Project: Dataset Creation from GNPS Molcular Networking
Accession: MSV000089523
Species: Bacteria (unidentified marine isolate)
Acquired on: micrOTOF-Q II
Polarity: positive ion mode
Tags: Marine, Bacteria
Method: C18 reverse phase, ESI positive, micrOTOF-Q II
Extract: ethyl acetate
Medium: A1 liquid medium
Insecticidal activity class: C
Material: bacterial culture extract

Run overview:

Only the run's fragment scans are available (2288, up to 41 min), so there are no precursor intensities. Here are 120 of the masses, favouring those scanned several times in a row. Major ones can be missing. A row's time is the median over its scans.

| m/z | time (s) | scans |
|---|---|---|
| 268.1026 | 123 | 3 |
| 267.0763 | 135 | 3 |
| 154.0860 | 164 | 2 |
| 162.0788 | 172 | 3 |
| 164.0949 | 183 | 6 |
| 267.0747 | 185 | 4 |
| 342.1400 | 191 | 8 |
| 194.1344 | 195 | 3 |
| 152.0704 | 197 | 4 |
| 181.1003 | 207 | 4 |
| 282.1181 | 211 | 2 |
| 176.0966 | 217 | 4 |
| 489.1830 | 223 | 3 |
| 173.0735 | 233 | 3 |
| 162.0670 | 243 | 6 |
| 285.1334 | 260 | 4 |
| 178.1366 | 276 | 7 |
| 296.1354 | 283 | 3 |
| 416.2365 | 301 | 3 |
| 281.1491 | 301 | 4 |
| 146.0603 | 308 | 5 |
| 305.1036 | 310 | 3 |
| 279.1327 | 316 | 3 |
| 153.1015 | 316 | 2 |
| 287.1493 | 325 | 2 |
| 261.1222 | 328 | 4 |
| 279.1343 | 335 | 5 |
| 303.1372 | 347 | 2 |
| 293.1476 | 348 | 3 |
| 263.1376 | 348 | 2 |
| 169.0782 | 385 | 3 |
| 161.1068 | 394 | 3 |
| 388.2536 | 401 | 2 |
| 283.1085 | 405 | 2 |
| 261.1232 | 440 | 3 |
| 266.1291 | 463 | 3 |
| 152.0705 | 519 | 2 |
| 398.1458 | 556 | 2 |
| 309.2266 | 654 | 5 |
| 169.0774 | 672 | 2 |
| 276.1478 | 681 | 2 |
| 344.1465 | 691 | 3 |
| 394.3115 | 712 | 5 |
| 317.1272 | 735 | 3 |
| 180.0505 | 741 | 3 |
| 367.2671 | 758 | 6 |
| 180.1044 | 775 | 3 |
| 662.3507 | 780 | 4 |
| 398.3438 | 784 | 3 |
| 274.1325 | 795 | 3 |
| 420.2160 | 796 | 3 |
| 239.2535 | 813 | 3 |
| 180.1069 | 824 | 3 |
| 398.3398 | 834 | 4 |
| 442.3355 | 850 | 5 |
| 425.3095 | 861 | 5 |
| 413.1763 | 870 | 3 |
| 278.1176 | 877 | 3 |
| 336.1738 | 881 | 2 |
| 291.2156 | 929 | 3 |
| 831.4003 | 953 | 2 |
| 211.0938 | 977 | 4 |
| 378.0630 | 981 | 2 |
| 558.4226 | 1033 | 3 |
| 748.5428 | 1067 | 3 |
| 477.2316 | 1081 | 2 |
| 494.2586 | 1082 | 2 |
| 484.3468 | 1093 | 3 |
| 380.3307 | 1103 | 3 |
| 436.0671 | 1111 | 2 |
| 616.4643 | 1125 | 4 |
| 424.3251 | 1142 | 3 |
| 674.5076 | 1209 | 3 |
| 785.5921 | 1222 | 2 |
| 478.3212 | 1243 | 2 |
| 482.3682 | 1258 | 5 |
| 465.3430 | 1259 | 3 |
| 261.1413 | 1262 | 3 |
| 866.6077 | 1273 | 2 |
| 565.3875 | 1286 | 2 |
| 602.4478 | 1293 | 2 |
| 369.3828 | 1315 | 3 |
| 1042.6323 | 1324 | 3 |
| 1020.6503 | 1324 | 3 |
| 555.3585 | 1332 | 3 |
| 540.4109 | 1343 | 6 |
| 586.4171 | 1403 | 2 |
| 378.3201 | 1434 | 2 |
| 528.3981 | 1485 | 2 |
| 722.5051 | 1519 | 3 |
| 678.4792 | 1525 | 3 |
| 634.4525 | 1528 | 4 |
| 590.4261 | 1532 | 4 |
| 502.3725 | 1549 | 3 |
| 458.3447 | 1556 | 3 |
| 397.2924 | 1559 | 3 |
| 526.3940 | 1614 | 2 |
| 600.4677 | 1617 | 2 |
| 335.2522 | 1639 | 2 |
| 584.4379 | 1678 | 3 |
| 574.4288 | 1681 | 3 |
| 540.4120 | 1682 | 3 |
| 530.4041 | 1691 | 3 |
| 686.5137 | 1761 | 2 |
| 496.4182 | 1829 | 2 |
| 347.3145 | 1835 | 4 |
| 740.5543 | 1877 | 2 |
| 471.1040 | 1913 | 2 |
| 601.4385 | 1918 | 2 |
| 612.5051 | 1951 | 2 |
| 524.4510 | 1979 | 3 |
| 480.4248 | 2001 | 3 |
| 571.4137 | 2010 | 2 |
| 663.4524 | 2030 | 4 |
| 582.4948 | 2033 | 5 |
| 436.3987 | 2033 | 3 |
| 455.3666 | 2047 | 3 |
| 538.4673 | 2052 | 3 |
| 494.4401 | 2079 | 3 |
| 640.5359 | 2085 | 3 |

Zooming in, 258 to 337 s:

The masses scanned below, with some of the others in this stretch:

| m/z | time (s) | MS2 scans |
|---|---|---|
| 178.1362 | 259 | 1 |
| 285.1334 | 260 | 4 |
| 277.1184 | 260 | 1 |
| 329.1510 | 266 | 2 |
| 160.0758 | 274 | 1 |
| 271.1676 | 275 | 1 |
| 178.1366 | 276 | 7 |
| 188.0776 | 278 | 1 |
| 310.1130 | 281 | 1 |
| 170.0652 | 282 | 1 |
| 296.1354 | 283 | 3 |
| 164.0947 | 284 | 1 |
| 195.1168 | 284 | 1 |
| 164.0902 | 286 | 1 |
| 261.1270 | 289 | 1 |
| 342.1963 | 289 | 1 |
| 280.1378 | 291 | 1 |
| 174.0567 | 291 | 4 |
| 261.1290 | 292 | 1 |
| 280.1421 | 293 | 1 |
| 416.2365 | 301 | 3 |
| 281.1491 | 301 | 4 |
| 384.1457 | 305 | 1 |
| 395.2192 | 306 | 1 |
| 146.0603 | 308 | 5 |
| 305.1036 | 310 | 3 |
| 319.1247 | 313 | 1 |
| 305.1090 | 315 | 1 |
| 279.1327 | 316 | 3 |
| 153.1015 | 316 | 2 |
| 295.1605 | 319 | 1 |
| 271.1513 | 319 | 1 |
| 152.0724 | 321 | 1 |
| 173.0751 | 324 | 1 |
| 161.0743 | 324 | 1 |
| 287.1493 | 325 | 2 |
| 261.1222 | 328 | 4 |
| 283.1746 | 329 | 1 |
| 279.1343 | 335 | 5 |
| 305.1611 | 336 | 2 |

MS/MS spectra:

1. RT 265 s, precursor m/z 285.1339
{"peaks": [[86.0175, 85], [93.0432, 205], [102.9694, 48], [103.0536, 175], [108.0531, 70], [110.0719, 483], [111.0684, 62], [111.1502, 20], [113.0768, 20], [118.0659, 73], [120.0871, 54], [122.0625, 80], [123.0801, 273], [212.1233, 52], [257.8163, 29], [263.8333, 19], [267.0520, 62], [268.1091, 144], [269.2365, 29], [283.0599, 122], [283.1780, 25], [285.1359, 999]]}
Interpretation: Best ion formula, uncertain: C15H17N4O2+. A better scan would help confirm this.
Assigned peaks: 285.1359 = C15H17N4O2+ (precursor); 268.1091 = C15H14N3O2+; 123.0801 = C8H11O+; 118.0659 = C8H8N+; 110.0719 = C5H8N3+; 103.0536 = C8H7+; 93.0432 = C5H5N2+
Chance of each structure: Phe-his, NC(Cc1ccccc1)C(=O)NC(Cc1cnc[nH]1)C(=O)O as [M+H-H2O]+ (0.24); CYCLO(-HIS-PHE), O=C1NC(Cc2cnc[nH]2)C(=O)NC1Cc1ccccc1 as [M+H]+ (0.23); something else (0.53)

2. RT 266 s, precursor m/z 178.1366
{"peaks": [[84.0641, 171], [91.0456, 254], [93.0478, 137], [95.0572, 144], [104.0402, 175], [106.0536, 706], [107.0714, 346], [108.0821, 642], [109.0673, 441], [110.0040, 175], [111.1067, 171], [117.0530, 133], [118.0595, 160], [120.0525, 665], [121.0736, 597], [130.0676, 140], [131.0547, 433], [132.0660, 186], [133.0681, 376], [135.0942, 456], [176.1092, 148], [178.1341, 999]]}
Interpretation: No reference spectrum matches. Formula: undetermined. By mass alone: 108.0821 C7H10N+.

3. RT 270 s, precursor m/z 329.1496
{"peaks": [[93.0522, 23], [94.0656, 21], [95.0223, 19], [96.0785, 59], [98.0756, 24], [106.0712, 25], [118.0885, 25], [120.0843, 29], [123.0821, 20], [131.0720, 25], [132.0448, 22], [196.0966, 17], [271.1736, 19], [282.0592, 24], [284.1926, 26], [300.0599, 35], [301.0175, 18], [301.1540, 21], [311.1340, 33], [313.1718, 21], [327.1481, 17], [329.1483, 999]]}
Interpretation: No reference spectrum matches. Formula: undetermined. Losses from the precursor: CO to 301.1540. By mass alone: 94.0656 C6H8N+.

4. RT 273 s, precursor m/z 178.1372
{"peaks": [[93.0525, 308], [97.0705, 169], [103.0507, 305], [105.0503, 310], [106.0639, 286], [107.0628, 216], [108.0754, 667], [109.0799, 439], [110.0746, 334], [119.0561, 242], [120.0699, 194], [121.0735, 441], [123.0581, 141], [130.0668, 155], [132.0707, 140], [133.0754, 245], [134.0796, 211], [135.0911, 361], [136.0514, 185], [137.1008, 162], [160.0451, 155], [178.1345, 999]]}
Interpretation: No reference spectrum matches. Formula: undetermined. Losses from the precursor: C5H8 to 110.0746.

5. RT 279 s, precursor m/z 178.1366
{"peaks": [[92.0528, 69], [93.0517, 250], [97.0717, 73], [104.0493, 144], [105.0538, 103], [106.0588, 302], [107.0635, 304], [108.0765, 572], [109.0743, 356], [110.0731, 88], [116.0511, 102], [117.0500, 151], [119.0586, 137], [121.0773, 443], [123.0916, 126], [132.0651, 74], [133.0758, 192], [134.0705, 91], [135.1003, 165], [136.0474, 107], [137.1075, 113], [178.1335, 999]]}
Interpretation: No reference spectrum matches. Formula: undetermined. Losses from the precursor: C5H8 to 110.0731.

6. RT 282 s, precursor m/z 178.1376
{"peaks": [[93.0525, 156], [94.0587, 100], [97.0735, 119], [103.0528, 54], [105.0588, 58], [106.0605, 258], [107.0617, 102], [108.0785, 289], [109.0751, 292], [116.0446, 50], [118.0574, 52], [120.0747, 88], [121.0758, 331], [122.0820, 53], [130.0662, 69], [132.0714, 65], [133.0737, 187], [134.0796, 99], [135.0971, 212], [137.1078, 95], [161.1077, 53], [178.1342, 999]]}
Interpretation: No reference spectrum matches. Formula: undetermined.

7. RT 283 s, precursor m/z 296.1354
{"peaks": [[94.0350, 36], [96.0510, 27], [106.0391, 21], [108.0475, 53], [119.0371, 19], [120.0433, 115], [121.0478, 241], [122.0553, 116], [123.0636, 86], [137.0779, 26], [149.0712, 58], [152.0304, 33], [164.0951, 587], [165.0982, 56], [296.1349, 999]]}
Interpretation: Tentative: N6,N6-Dimethyladenosine (C12H17N5O4, [M+H]+), CN(C)c1ncnc2c1ncn2C1OC(CO)C(O)C1O, or a close isomer.
Assigned peaks: 296.1349 = C12H18N5O4+ (precursor); 149.0712 = C8H9N2O+; 123.0636 = C4H11O4+; 120.0433 = C7H6NO+

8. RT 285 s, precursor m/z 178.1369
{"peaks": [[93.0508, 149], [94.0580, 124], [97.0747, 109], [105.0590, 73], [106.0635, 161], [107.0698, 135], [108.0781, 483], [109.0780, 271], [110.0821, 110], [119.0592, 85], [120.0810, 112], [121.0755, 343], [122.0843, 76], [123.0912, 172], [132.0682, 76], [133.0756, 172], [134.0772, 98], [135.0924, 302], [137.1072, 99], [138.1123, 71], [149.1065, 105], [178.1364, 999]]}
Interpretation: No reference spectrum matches. Formula: undetermined.

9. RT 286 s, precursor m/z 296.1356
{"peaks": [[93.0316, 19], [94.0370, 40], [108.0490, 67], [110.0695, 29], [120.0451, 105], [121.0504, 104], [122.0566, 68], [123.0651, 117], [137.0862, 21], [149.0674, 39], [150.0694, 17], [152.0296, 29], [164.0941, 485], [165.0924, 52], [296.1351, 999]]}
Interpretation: Formula C12H17N5O4, ion [M+H]+. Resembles N6,N6-Dimethyladenosine (CN(C)c1ncnc2c1ncn2C1OC(CO)C(O)C1O) but not peak for peak; possibly an isomer.
Assigned peaks: 296.1351 = C12H18N5O4+ (precursor); 120.0451 = C7H6NO+

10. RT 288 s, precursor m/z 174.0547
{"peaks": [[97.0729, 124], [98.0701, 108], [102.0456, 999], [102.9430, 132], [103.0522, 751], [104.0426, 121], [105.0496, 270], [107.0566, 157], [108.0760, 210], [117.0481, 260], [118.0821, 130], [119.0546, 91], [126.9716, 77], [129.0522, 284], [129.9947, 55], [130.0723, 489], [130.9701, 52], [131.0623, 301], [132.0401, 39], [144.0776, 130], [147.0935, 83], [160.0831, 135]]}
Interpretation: Composition C10H8NO2+; not identified further. Some main peaks are unassigned, so the spectrum may be mixed.

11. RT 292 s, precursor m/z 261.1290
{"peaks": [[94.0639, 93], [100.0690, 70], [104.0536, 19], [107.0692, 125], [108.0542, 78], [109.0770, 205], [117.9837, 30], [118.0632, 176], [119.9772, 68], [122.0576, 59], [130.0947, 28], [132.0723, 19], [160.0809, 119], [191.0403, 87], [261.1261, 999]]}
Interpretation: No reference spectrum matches. Formula: undetermined. By mass alone: 109.0770 C6H9N2+, 107.0692 C4H11O3+.

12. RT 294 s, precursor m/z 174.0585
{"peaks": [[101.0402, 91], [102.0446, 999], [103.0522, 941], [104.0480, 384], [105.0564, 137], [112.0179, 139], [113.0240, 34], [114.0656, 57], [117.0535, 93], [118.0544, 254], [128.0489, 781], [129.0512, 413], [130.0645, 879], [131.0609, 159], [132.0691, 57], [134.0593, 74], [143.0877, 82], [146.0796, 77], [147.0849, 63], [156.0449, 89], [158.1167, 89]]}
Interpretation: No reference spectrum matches. Formula: undetermined.

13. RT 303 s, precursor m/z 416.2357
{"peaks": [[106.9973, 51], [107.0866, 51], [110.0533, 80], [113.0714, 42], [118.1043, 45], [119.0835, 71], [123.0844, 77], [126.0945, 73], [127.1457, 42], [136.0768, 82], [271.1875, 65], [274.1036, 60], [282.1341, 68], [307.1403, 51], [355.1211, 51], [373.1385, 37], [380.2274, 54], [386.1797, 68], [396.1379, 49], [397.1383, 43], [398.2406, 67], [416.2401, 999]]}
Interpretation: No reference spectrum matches. Formula: undetermined. By mass alone: 127.1457 C9H19+, 113.0714 C5H9N2O+, 107.0866 C8H11+.

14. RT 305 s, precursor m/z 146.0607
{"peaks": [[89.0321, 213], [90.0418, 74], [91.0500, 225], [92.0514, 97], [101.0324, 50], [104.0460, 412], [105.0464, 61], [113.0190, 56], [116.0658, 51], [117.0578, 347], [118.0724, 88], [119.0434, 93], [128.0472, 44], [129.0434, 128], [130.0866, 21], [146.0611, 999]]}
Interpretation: Composition C9H8NO+; not identified further.

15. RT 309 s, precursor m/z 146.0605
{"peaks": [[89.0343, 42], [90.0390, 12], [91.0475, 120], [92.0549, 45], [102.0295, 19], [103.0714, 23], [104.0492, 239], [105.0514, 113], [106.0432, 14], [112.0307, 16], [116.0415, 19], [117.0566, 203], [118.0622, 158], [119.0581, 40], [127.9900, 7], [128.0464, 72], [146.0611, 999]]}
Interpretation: Composition C9H8NO+; not identified further. A better scan would help confirm this.

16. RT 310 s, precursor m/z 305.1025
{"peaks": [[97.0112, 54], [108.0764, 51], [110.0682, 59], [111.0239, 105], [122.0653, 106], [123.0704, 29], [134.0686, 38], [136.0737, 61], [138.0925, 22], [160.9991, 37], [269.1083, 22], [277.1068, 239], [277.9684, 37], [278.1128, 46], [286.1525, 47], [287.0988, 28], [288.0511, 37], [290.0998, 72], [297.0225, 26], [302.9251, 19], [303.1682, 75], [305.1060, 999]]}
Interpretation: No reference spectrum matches. Formula: undetermined. Losses from the precursor: CO to 277.1068. By mass alone: 138.0925 C8H12NO+.

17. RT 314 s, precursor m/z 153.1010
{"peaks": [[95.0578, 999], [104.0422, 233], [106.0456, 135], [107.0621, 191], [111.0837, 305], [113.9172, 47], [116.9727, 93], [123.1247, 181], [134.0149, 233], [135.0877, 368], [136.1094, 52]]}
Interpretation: Best ion formula, uncertain: C8H13N2O+. A better scan would help confirm this. Some main peaks are unassigned, so the spectrum may be mixed.

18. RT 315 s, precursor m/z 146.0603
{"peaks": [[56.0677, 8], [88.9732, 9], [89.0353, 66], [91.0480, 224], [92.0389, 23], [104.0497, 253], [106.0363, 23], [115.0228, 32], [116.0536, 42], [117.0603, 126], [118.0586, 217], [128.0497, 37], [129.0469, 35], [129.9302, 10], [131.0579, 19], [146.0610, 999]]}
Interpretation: Composition C9H8NO+; not identified further.

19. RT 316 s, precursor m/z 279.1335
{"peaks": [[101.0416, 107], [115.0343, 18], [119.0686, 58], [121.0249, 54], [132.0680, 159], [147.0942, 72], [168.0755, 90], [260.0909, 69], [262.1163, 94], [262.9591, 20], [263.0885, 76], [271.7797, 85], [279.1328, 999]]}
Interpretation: Likely alpha-ribazole, Cc1cc2ncn(C3OC(CO)C(O)C3O)c2cc1C (C14H18N2O4, [M+H]+).

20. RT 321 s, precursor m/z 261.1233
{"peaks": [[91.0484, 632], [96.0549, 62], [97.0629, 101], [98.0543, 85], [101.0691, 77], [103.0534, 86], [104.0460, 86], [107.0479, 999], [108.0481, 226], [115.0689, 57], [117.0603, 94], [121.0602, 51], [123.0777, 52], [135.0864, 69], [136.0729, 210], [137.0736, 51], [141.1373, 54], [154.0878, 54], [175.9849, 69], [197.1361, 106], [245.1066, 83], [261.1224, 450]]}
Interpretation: Tentatively cyclo(tyrosyl-prolyl), O=C1NC(Cc2ccc(O)cc2)C(=O)N2CCCC12 or a related isomer (C14H16N2O3, [M+H]+).
Assigned peaks: 261.1224 = C14H17N2O3+ (precursor); 123.0777 = C3H11N2O3+; 121.0602 = C3H9N2O3+; 107.0479 = C7H7O+; 103.0534 = C8H7+; 101.0691 = C4H9N2O+; 97.0629 = C6H9O+; 91.0484 = C2H7N2O2+

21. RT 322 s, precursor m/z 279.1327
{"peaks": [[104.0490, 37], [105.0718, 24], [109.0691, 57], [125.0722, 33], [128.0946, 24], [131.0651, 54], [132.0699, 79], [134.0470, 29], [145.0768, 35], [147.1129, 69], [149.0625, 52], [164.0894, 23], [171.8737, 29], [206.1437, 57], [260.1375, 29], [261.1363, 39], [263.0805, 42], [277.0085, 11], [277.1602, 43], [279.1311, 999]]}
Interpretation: Best ion formula, uncertain: C14H19N2O4+. A better scan would help confirm this.

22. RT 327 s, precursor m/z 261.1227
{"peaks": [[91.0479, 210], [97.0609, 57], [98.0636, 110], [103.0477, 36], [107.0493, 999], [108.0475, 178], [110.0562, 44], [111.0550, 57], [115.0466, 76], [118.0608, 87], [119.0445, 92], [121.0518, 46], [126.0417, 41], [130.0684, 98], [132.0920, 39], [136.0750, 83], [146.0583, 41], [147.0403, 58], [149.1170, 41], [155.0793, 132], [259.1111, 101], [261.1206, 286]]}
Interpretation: C14H17N2O3+; most likely C14H16N2O3 as [M+H]+. No structure assigned.
Assigned peaks: 261.1206 = C14H17N2O3+ (precursor); 155.0793 = C7H11N2O2+; 146.0583 = C9H8NO+; 136.0750 = C8H10NO+; 119.0445 = C3H7N2O3+; 111.0550 = C5H7N2O+; 107.0493 = C7H7O+; 91.0479 = C2H7N2O2+
Chance of each structure for C14H16N2O3 [M+H]+: cyclo(tyrosyl-prolyl), O=C1NC(Cc2ccc(O)cc2)C(=O)N2CCCC12 (0.34); something else (0.66)

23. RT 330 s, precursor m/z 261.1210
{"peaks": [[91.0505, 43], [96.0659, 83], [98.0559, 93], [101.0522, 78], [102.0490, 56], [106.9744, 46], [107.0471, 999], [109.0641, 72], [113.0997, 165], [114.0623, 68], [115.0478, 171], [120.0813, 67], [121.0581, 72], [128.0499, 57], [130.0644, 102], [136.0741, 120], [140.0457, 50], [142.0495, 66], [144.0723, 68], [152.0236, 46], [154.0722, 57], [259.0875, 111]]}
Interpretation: C14H17N2O3+; most likely C14H16N2O3 as [M+H]+. No structure assigned. A better scan would help confirm this.
Assigned peaks: 142.0495 = C6H8NO3+; 136.0741 = C8H10NO+; 130.0644 = C9H8N+; 128.0499 = C9H6N+; 120.0813 = C8H10N+; 115.0478 = C4H7N2O2+; 109.0641 = C7H9O+; 107.0471 = C7H7O+; 91.0505 = C2H7N2O2+
Chance of each structure for C14H16N2O3 [M+H]+: cyclo(tyrosyl-prolyl), O=C1NC(Cc2ccc(O)cc2)C(=O)N2CCCC12 (0.24); something else (0.76)

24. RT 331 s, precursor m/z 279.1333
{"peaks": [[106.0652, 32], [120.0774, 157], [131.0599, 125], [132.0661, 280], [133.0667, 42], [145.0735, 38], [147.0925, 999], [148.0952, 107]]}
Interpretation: Likely alpha-ribazole, Cc1cc2ncn(C3OC(CO)C(O)C3O)c2cc1C (C14H18N2O4, [M+H]+).
Assigned peaks: 147.0925 = C9H11N2+ (*n1cnc2cc(C)c(C)cc21); 132.0661 = C5H10NO3+; 131.0599 = C8H7N2+
Chance of each structure for C14H18N2O4 [M+H]+: alpha-ribazole, Cc1cc2ncn(C3OC(CO)C(O)C3O)c2cc1C (0.81); something else (0.19)

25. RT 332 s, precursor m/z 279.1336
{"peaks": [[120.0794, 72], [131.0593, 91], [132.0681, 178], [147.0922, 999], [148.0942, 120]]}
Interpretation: Likely alpha-ribazole, Cc1cc2ncn(C3OC(CO)C(O)C3O)c2cc1C (C14H18N2O4, [M+H]+).
Assigned peaks: 147.0922 = C9H11N2+ (*n1cnc2cc(C)c(C)cc21); 131.0593 = C8H7N2+; 120.0794 = C8H10N+
Chance of each structure for C14H18N2O4 [M+H]+: alpha-ribazole, Cc1cc2ncn(C3OC(CO)C(O)C3O)c2cc1C (0.81); something else (0.19)

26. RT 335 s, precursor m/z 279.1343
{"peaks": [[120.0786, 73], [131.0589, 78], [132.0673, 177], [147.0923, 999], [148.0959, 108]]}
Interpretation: Likely alpha-ribazole, Cc1cc2ncn(C3OC(CO)C(O)C3O)c2cc1C (C14H18N2O4, [M+H]+).
Assigned peaks: 147.0923 = C9H11N2+ (*n1cnc2cc(C)c(C)cc21); 131.0589 = C8H7N2+; 120.0786 = C8H10N+
Chance of each structure for C14H18N2O4 [M+H]+: alpha-ribazole, Cc1cc2ncn(C3OC(CO)C(O)C3O)c2cc1C (0.81); something else (0.19)

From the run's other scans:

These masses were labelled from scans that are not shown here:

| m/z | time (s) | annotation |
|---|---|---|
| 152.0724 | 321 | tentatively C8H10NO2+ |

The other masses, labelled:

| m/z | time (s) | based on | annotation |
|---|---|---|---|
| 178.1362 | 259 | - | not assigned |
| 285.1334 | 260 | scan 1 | tentatively C15H17N4O2+ |
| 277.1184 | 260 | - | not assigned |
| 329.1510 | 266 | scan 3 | not assigned |
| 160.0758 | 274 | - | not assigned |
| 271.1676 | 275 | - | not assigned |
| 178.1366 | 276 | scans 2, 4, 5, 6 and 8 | not assigned |
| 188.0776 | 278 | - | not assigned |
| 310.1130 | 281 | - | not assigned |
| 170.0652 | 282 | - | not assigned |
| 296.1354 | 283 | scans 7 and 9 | tentatively N6,N6-Dimethyladenosine or an isomer, C12H17N5O4 [M+H]+ |
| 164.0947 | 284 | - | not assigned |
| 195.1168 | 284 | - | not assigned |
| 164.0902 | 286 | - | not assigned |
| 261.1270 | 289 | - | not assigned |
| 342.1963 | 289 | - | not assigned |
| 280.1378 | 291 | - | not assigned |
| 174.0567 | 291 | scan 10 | probably C10H8NO2+ (the spectrum may be mixed) |
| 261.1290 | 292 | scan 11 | not assigned |
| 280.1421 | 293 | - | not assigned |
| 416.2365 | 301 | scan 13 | not assigned |
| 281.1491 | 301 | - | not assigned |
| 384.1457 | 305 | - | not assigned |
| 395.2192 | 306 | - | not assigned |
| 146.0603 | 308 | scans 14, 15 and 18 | probably C9H8NO+ |
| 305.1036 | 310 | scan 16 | not assigned |
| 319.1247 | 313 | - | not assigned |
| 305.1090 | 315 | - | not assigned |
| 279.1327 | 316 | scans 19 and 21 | likely alpha-ribazole, C14H18N2O4 [M+H]+ |
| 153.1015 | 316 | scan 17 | tentatively C8H13N2O+ (the spectrum may be mixed) |
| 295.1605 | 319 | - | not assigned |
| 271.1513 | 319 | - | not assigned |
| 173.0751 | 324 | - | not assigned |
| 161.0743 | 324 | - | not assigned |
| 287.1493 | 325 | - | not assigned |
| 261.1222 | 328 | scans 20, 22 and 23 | tentatively cyclo(tyrosyl-prolyl) or an isomer, C14H16N2O3 [M+H]+ |
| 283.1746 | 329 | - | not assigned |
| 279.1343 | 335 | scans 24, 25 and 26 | likely alpha-ribazole, C14H18N2O4 [M+H]+ |
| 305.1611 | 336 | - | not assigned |